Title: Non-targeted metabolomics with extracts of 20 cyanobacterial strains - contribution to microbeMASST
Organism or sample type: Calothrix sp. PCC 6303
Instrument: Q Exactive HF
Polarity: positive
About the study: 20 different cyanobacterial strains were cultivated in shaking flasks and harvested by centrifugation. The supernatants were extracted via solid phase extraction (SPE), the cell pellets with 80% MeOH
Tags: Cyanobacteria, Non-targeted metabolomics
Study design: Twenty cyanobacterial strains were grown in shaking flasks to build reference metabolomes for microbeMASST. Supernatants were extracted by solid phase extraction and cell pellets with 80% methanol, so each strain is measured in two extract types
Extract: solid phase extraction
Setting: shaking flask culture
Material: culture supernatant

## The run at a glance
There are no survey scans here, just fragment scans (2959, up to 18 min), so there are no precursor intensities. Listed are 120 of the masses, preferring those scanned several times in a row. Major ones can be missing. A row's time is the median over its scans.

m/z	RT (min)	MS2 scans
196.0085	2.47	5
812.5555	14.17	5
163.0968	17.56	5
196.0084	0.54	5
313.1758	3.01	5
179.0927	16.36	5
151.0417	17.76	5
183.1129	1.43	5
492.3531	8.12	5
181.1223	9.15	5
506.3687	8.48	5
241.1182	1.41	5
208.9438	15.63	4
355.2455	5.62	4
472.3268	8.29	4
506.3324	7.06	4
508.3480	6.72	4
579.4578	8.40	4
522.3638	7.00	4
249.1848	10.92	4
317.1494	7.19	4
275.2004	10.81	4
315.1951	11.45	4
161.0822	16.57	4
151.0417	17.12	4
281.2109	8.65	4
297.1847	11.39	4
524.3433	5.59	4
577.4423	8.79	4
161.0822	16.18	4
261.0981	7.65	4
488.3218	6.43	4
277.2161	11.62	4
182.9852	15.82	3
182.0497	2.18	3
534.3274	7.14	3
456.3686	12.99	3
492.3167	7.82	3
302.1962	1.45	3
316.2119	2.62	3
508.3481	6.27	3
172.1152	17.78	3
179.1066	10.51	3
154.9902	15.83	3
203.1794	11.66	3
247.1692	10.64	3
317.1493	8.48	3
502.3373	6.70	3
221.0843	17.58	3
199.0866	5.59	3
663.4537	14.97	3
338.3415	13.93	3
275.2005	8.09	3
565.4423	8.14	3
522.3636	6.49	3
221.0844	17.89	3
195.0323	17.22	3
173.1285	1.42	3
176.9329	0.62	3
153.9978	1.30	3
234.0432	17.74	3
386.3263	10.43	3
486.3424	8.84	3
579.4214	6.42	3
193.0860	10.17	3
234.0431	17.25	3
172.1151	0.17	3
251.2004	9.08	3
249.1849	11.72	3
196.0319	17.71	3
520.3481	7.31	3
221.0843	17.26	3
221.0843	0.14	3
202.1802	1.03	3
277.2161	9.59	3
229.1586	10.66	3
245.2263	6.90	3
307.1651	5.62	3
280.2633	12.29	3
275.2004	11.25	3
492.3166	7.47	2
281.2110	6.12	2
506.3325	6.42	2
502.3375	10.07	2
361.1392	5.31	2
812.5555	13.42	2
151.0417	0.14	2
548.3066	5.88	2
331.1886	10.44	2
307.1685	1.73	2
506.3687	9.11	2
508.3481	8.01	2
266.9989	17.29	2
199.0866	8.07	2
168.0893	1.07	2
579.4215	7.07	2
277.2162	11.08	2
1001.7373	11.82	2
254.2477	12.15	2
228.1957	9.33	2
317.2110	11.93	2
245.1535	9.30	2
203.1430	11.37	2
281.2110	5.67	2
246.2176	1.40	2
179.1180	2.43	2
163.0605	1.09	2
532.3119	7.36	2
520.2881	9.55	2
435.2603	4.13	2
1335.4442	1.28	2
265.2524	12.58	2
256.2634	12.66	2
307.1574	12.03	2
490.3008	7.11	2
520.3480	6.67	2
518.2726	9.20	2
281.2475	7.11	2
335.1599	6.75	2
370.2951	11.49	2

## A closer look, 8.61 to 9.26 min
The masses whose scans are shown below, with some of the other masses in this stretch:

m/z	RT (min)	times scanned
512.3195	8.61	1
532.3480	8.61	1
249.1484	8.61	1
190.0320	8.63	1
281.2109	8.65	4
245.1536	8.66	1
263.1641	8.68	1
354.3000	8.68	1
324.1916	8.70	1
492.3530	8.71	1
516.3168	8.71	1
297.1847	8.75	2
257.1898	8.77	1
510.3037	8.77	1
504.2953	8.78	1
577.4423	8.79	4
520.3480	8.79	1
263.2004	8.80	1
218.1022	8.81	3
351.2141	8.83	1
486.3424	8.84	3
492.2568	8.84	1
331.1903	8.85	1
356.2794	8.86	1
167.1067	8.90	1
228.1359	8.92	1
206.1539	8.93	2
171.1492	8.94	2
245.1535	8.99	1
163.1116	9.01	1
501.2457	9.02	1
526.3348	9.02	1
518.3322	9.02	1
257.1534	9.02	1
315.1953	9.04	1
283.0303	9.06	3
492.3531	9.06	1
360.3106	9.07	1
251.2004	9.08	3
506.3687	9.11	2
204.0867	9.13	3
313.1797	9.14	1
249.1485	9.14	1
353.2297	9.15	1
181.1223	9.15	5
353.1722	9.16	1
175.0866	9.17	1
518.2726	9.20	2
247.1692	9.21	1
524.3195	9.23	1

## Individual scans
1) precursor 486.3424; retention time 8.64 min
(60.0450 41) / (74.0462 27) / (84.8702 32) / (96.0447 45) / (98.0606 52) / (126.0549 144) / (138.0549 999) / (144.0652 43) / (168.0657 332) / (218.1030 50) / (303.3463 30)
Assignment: Composition C26H48NO7+; not identified further.
Assigned peaks: 218.1030 = C9H16NO5+ | 168.0657 = C8H10NO3+ | 144.0652 = C6H10NO3+ | 138.0549 = C7H8NO2+ | 126.0549 = C6H8NO2+ | 98.0606 = C5H8NO+ | 96.0447 = C5H6NO+ | 60.0450 = C2H6NO+

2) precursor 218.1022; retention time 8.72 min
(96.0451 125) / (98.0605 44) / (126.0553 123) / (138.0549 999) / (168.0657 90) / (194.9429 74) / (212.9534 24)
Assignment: Composition C9H16NO5+; not identified further.
Assigned peaks: 168.0657 = C8H10NO3+ | 138.0549 = C7H8NO2+ | 126.0553 = C6H8NO2+ loss of C3H8O3 | 98.0605 = C5H8NO+ | 96.0451 = C5H6NO+

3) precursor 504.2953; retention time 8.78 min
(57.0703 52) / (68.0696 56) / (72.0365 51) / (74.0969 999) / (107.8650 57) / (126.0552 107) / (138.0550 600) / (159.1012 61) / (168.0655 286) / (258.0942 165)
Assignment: Formula candidates: C28H42NO7+ 0.73. Under C28H42NO7+: assigned product ions: 168.0655 C8H10NO3+, 159.1012 C8H15O3+, 57.0703 C4H9+.

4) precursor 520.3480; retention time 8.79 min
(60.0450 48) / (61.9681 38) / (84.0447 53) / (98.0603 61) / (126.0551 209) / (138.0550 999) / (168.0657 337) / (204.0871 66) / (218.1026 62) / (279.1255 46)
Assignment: Ion formula probably C26H50NO9+.
Assigned peaks: 218.1026 = C9H16NO5+ | 204.0871 = C8H14NO5+ | 168.0657 = C8H10NO3+ | 138.0550 = C7H8NO2+ | 126.0551 = C6H8NO2+ | 98.0603 = C5H8NO+ | 84.0447 = C4H6NO+ | 60.0450 = C2H6NO+

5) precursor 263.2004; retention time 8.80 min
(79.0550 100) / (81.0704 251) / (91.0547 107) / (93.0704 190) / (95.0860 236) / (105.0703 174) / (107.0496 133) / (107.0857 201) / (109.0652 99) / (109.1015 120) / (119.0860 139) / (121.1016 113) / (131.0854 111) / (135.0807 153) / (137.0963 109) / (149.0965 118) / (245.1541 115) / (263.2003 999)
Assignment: Composition C17H27O2+; not identified further.
Assigned peaks: 263.2003 = precursor | 149.0965 = C10H13O+ | 137.0963 = C9H13O+ | 135.0807 = C9H11O+ | 131.0854 = C10H11+ | 121.1016 = C9H13+ | 119.0860 = C9H11+ | 109.1015 = C8H13+ | 109.0652 = C7H9O+ | 107.0857 = C8H11+ | 107.0496 = C7H7O+ | 105.0703 = C8H9+ | 95.0860 = C7H11+ | 93.0704 = C7H9+ | 91.0547 = C7H7+ | 81.0704 = C6H9+ | 79.0550 = C6H7+

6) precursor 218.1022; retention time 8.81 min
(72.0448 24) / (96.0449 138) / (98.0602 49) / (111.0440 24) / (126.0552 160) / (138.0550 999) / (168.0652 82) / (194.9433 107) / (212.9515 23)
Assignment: Composition C9H16NO5+; not identified further. Class: Organooxygen compounds.
Assigned peaks: 168.0652 = C8H10NO3+ | 138.0550 = C7H8NO2+ | 126.0552 = C6H8NO2+ loss of C3H8O3 | 98.0602 = C5H8NO+ | 96.0449 = C5H6NO+

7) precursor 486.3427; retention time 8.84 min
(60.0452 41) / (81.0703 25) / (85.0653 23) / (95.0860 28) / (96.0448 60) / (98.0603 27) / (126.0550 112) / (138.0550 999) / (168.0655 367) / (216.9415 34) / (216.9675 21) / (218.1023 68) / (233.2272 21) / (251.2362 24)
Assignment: Composition C26H48NO7+; not identified further.
Assigned peaks: 218.1023 = C9H16NO5+ | 168.0655 = C8H10NO3+ | 138.0550 = C7H8NO2+ | 126.0550 = C6H8NO2+ | 96.0448 = C5H6NO+ | 60.0452 = C2H6NO+

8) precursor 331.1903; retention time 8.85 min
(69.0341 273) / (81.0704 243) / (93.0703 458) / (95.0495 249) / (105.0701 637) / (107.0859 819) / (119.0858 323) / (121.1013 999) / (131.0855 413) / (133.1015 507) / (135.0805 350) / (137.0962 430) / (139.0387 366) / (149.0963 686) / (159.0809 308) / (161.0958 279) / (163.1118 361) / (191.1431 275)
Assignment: Level 3: related to the [M+H]+ ion of 7-ethenyl-1,4a,7-trimethyl-6-oxo-2,3,4,8,8a,9,10,10a-octahydrophenanthrene-1-carboxylic acid, C=CC1(C)CC2CCC3C(C)(C(=O)O)CCCC3(C)C2=CC1=O, with +O -H2 (+13.9793 Da). So [M+H]+ of C20H26O4. Treat the relationship as a lead only.
Assigned peaks: 163.1118 = C11H15O+ | 161.0958 = C11H13O+ | 159.0809 = C11H11O+ | 149.0963 = C10H13O+ | 137.0962 = C9H13O+ | 135.0805 = C9H11O+ | 133.1015 = C10H13+ | 131.0855 = C10H11+ | 121.1013 = C9H13+ | 119.0858 = C9H11+ | 107.0859 = C8H11+ | 105.0701 = C8H9+ | 95.0495 = C6H7O+ | 93.0703 = C7H9+ | 81.0704 = C6H9+

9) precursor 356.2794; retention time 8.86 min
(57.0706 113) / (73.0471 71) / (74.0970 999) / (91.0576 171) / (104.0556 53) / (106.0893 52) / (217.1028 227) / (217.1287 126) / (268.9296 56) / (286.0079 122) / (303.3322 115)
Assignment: Ion formula probably C20H38NO4+. Another ion of the same compound would help confirm this.
Assigned peaks: 74.0970 = C4H12N+ | 57.0706 = C4H9+

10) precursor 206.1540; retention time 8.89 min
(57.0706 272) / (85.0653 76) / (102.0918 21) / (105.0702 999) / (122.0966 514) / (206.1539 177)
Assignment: C13H20NO+; most likely C13H19NO as [M+H]+. No structure assigned. Class: Fatty Acyls.
Assigned peaks: 206.1539 = precursor | 122.0966 = C8H12N+ loss of C5H8O | 105.0702 = C8H9+ | 85.0653 = C5H9O+ | 57.0706 = C4H9+
Possible structures for C13H19NO [M+H]+ (probability): 19% N-(2-phenylethyl)pentanamide, CCCCC(=O)NCCc1ccccc1 | 19% 3-methyl-n-(2-phenylethyl)butanamide, CC(C)CC(=O)NCCc1ccccc1 | 3% 2-Methylbutyric acid 2-phenylethylamide, CCC(C)C(=O)NCCc1ccccc1 | 59% other

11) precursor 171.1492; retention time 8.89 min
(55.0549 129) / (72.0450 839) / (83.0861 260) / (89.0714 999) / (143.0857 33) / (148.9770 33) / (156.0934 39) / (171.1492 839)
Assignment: C9H19N2O+; most likely C9H18N2O as [M+H]+. No structure assigned.
Assigned peaks: 171.1492 = precursor | 89.0714 = C3H9N2O+ loss of C6H10 | 83.0861 = C6H11+ loss of C3H8N2O | 72.0450 = C3H6NO+ loss of C6H13N | 55.0549 = C4H7+
Possible structures for C9H18N2O [M+H]+ (probability): 28% 3-Cyclohexyl-1,1-dimethylurea, CN(C)C(=O)NC1CCCCC1 | 72% other

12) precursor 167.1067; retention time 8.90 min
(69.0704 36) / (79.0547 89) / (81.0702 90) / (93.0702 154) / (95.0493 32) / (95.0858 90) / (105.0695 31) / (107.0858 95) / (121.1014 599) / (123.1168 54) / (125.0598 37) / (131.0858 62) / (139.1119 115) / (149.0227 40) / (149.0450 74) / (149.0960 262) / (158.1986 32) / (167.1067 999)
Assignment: C10H15O2+; most likely C10H14O2 as [M+H]+. No structure assigned.
Assigned peaks: 167.1067 = precursor | 149.0960 = C10H13O+ loss of H2O | 139.1119 = C9H15O+ loss of CO | 131.0858 = C10H11+ loss of 2 H2O | 125.0598 = C7H9O2+ loss of C3H6 | 123.1168 = C9H15+ loss of CO2 | 121.1014 = C9H13+ loss of CH2O2 | 107.0858 = C8H11+ loss of C2H4O2 | 105.0695 = C8H9+ loss of C2H6O2 | 95.0858 = C7H11+ loss of C3H4O2 | 95.0493 = C6H7O+ loss of C4H8O | 93.0702 = C7H9+ loss of C3H6O2 | 81.0702 = C6H9+ loss of C4H6O2 | 79.0547 = C6H7+ loss of C4H8O2 | 69.0704 = C5H9+ loss of C5H6O2

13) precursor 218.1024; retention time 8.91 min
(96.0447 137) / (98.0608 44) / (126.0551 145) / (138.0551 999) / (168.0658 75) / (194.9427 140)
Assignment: Composition C9H16NO5+; not identified further. Class: Organooxygen compounds.
Assigned peaks: 168.0658 = C8H10NO3+ | 138.0551 = C7H8NO2+ | 126.0551 = C6H8NO2+ loss of C3H8O3 | 98.0608 = C5H8NO+ | 96.0447 = C5H6NO+

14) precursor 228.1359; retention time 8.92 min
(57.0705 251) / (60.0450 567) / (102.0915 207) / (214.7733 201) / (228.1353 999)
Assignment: Elutes with scan 10, and together they fit one molecule, C13H19NO, as [M+H]+ there and [M+Na]+ here. The ion is then C13H19NNaO+.
Assigned peaks: 228.1353 = precursor | 102.0915 = C5H12NO+ | 60.0450 = C2H6NO+ | 57.0705 = C4H9+

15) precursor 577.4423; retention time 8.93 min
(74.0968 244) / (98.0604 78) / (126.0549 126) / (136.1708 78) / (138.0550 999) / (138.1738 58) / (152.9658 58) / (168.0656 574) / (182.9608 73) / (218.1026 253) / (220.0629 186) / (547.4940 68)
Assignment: Fragments with one fitting formula: 168.0656 C8H10NO3+, 138.0550 C7H8NO2+, 126.0549 C6H8NO2+, 98.0604 C5H8NO+, 74.0968 C4H12N+.

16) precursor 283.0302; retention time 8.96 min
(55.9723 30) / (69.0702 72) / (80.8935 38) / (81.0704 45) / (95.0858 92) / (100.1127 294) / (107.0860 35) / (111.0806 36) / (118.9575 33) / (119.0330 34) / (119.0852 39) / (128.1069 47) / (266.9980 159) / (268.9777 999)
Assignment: Fragments with one fitting formula: 69.0702 C5H9+.

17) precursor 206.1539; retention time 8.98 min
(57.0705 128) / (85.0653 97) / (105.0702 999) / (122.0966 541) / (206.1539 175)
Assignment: C13H20NO+; most likely C13H19NO as [M+H]+. No structure assigned.
Assigned peaks: 206.1539 = precursor | 122.0966 = C8H12N+ loss of C5H8O | 105.0702 = C8H9+ | 85.0653 = C5H9O+ | 57.0705 = C4H9+
Possible structures for C13H19NO [M+H]+ (probability): 19% N-(2-phenylethyl)pentanamide, CCCCC(=O)NCCc1ccccc1 | 19% 3-methyl-n-(2-phenylethyl)butanamide, CC(C)CC(=O)NCCc1ccccc1 | 3% 2-Methylbutyric acid 2-phenylethylamide, CCC(C)C(=O)NCCc1ccccc1 | 59% other

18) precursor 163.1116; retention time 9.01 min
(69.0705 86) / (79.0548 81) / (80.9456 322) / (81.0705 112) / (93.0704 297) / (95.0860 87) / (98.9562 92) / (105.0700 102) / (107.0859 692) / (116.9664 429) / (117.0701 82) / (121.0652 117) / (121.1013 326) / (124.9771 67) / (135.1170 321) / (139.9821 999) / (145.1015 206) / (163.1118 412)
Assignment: Ion formula probably C11H15O+.
Assigned peaks: 163.1118 = precursor | 145.1015 = C11H13+ loss of H2O | 135.1170 = C10H15+ loss of CO | 121.1013 = C9H13+ loss of C2H2O | 121.0652 = C8H9O+ loss of C3H6 | 117.0701 = C9H9+ loss of C2H6O | 107.0859 = C8H11+ loss of C3H4O | 105.0700 = C8H9+ loss of C3H6O | 95.0860 = C7H11+ loss of C4H4O | 93.0704 = C7H9+ loss of C4H6O | 81.0705 = C6H9+ loss of C5H6O | 79.0548 = C6H7+ loss of C5H8O | 69.0705 = C5H9+ loss of C6H6O

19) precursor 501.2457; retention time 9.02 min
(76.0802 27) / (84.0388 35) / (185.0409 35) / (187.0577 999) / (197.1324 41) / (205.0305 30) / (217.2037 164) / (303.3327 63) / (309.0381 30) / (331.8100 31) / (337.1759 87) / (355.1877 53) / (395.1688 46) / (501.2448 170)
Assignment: Ion formula probably C26H38NaO8+.
Assigned peaks: 501.2448 = precursor | 395.1688 = C18H28NaO8+ | 355.1877 = C20H28NaO4+ | 197.1324 = C15H17+ | 187.0577 = C6H12NaO5+

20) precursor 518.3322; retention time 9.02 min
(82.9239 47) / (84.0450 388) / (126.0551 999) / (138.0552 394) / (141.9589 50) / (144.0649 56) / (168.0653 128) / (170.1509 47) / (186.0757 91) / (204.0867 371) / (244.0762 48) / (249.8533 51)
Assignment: Composition C26H48NO9+; not identified further. Class: Organooxygen compounds.
Assigned peaks: 204.0867 = C8H14NO5+ | 186.0757 = C8H12NO4+ | 168.0653 = C8H10NO3+ | 144.0649 = C6H10NO3+ | 138.0552 = C7H8NO2+ | 126.0551 = C6H8NO2+ | 84.0450 = C4H6NO+

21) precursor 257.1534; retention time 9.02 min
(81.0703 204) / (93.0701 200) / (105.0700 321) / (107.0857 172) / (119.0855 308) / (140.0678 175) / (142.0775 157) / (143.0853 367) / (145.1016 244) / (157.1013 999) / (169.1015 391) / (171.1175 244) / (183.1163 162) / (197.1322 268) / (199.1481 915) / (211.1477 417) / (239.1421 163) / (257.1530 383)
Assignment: Composition C17H21O2+; not identified further.
Assigned peaks: 257.1530 = precursor | 211.1477 = C16H19+ loss of CH2O2 | 199.1481 = C15H19+ loss of C2H2O2 | 197.1322 = C15H17+ loss of C2H4O2 | 183.1163 = C14H15+ loss of C3H6O2 | 171.1175 = C13H15+ loss of C4H6O2 | 169.1015 = C13H13+ loss of C4H8O2 | 157.1013 = C12H13+ | 145.1016 = C11H13+ | 143.0853 = C11H11+ | 142.0775 = C11H10+• | 119.0855 = C9H11+ | 107.0857 = C8H11+ | 105.0700 = C8H9+ | 93.0701 = C7H9+ | 81.0703 = C6H9+

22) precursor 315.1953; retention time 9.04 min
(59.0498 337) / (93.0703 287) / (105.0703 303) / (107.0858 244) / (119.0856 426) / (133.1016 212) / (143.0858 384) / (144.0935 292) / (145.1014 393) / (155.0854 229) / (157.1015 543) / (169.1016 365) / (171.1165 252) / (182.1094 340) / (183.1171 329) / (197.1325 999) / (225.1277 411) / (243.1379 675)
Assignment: Ion formula probably C20H27O3+.
Assigned peaks: 243.1379 = C16H19O2+ loss of C4H8O | 225.1277 = C16H17O+ loss of C4H10O2 | 197.1325 = C15H17+ | 183.1171 = C14H15+ | 182.1094 = C14H14+• | 171.1165 = C13H15+ | 169.1016 = C13H13+ | 157.1015 = C12H13+ | 155.0854 = C12H11+ | 145.1014 = C11H13+ | 144.0935 = C11H12+• | 143.0858 = C11H11+ | 133.1016 = C10H13+ | 119.0856 = C9H11+ | 107.0858 = C8H11+ | 105.0703 = C8H9+ | 93.0703 = C7H9+ | 59.0498 = C3H7O+

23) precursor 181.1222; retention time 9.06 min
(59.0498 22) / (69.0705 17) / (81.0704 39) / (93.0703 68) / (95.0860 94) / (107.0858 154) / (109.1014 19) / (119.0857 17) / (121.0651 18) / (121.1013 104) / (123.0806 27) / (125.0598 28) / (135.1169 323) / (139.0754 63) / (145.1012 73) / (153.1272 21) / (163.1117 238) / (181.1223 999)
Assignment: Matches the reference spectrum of Dihydroactinidiolide. Formula C11H16O2, ion [M+H]+, structure CC1(C)CCCC2(C)OC(=O)C=C12. (Organoheterocyclic compounds / Benzofurans).
Assigned peaks: 181.1223 = precursor | 163.1117 = C11H15O+ loss of H2O | 153.1272 = C10H17O+ loss of CO | 145.1012 = C11H13+ loss of 2 H2O | 139.0754 = C8H11O2+ loss of C3H6 | 135.1169 = C10H15+ loss of CH2O2 | 125.0598 = C7H9O2+ loss of C4H8 | 123.0806 = C8H11O+ loss of C3H6O | 121.1013 = C9H13+ loss of C2H4O2 | 121.0651 = C8H9O+ loss of C3H8O | 119.0857 = C9H11+ loss of C2H6O2 | 109.1014 = C8H13+ loss of C3H4O2 | 107.0858 = C8H11+ loss of C3H6O2 | 95.0860 = C7H11+ loss of C4H6O2 | 93.0703 = C7H9+ loss of C4H8O2 | 81.0704 = C6H9+ | 69.0705 = C5H9+ | 59.0498 = C3H7O+

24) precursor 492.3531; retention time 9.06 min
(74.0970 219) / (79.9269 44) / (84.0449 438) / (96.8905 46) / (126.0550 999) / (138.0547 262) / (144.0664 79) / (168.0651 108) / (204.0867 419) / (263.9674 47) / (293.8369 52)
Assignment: Formula candidates: C25H50NO8+ 0.87. Under C25H50NO8+: fragments: 204.0867 C8H14NO5+, 168.0651 C8H10NO3+.

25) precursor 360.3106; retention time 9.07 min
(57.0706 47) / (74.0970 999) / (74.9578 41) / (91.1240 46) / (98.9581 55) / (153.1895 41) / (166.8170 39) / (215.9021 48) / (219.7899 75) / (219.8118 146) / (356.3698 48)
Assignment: Fragments with one fitting formula: 74.0970 C4H12N+. Formula candidates: C20H42NO4+ 0.32.

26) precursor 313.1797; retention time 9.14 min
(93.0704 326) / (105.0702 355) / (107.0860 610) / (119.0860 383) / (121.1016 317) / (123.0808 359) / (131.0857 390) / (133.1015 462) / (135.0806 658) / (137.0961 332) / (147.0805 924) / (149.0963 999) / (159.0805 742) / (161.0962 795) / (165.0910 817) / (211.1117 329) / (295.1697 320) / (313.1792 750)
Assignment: Composition C20H25O3+; not identified further.
Assigned peaks: 313.1792 = precursor | 295.1697 = C20H23O2+ loss of H2O | 211.1117 = C15H15O+ | 165.0910 = C10H13O2+ | 161.0962 = C11H13O+ | 159.0805 = C11H11O+ | 149.0963 = C10H13O+ | 147.0805 = C10H11O+ | 137.0961 = C9H13O+ | 135.0806 = C9H11O+ | 133.1015 = C10H13+ | 131.0857 = C10H11+ | 123.0808 = C8H11O+ | 121.1016 = C9H13+ | 119.0860 = C9H11+ | 107.0860 = C8H11+ | 105.0702 = C8H9+ | 93.0704 = C7H9+

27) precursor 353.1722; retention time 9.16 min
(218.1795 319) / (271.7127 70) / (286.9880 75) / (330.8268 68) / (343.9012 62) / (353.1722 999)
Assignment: Ion formula probably C20H26NaO4+. Another ion of the same compound would help confirm this.

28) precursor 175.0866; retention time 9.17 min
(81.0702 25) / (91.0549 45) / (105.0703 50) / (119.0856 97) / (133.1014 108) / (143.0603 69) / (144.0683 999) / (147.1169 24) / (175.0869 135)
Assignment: C10H11N2O+; most likely C10H10N2O as [M+H]+. No structure assigned.
Assigned peaks: 175.0869 = precursor | 144.0683 = C9H8N2+• | 143.0603 = C9H7N2+ loss of CH4O | 119.0856 = C9H11+ loss of CN2O | 105.0703 = C8H9+ loss of C2H2N2O | 91.0549 = C7H7+ loss of C3H4N2O

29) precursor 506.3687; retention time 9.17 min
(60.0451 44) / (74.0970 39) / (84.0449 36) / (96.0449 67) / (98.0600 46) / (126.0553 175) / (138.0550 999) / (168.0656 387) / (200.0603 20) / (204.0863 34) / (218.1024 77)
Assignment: Fragments with one fitting formula: 168.0656 C8H10NO3+, 138.0550 C7H8NO2+, 126.0553 C6H8NO2+, 96.0449 C5H6NO+.

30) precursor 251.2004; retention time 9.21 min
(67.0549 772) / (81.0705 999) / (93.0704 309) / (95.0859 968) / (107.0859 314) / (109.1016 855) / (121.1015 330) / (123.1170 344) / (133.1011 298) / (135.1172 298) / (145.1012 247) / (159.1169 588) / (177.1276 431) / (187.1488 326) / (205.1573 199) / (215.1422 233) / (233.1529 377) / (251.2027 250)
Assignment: Composition C16H27O2+; not identified further. Class: Fatty Acyls.
Assigned peaks: 251.2027 = precursor | 187.1488 = C14H19+ | 177.1276 = C12H17O+ loss of C4H10O | 135.1172 = C10H15+ | 133.1011 = C10H13+ | 123.1170 = C9H15+ | 121.1015 = C9H13+ | 109.1016 = C8H13+ | 107.0859 = C8H11+ | 95.0859 = C7H11+ | 93.0704 = C7H9+ | 81.0705 = C6H9+ | 67.0549 = C5H7+

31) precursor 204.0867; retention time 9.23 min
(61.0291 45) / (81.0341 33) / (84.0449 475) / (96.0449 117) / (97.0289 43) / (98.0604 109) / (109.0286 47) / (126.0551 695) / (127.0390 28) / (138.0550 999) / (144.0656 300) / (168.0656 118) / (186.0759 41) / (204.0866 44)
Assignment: [M+H-H2O]+ of N-acetylglucosamine (C8H15NO6); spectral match. CC(O)=NC1C(O)OC(CO)C(O)C1O Could also be N-Acetyl-D-Mannosamine (CC(=O)NC(C=O)C(O)C(O)C(O)CO).
Assigned peaks: 204.0866 = precursor | 186.0759 = C8H12NO4+ loss of H2O | 168.0656 = C8H10NO3+ loss of 2 H2O | 144.0656 = C6H10NO3+ loss of C2H4O2 | 138.0550 = C7H8NO2+ | 127.0390 = C6H7O3+ loss of C2H7NO2 | 126.0551 = C6H8NO2+ loss of C2H6O3 | 109.0286 = C6H5O2+ | 98.0604 = C5H8NO+ | 97.0289 = C5H5O2+ | 96.0449 = C5H6NO+ | 84.0449 = C4H6NO+ | 81.0341 = C5H5O+ | 61.0291 = C2H5O2+

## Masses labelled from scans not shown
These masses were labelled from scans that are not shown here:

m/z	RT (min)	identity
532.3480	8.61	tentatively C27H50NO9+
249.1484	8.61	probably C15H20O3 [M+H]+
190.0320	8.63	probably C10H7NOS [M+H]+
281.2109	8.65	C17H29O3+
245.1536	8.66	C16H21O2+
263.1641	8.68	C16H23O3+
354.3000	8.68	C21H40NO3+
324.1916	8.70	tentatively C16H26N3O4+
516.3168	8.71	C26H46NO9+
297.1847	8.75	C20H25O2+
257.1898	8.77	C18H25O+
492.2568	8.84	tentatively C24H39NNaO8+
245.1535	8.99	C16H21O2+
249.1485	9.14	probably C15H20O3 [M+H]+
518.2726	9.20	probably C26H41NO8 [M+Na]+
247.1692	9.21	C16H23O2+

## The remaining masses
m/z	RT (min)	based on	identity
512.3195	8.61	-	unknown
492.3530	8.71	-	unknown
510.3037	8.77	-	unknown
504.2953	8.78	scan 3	unknown
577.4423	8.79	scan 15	unknown
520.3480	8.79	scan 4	tentatively C26H50NO9+
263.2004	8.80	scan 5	C17H27O2+
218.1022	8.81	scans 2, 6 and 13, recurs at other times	C9H16NO5+ (perhaps background, or a peak's tail)
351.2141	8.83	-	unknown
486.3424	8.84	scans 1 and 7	C26H48NO7+
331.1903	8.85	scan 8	probably C20H26O4 [M+H]+
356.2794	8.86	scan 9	tentatively C20H38NO4+
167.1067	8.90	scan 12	probably C10H14O2 [M+H]+
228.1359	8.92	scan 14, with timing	probably [M+Na]+ of the molecule that gives 206.1539 (C13H19NO)
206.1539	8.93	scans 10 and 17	probably C13H19NO [M+H]+
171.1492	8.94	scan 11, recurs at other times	probably C9H18N2O [M+H]+ (perhaps background, or a peak's tail)
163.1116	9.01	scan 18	tentatively C11H15O+
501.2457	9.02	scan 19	tentatively C26H38NaO8+
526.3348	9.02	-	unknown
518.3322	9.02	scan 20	C26H48NO9+
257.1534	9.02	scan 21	C17H21O2+
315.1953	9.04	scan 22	tentatively C20H27O3+
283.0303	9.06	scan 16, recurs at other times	unknown (perhaps background, or a peak's tail)
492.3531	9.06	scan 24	unknown
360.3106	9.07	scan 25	unknown
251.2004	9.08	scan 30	C16H27O2+
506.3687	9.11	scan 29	unknown
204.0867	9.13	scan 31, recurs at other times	putatively N-acetylglucosamine or an isomer, C8H15NO6 [M+H-H2O]+ (perhaps background, or a peak's tail)
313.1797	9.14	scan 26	C20H25O3+
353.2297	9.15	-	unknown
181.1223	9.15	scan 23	putatively Dihydroactinidiolide, C11H16O2 [M+H]+
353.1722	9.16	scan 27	tentatively C20H26NaO4+
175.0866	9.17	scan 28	probably C10H10N2O [M+H]+
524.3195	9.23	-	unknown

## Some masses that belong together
- At 8.93 min, 2 masses probably come from one molecule, C13H19NO: 206.1539 [M+H]+ and 228.1359 [M+Na]+.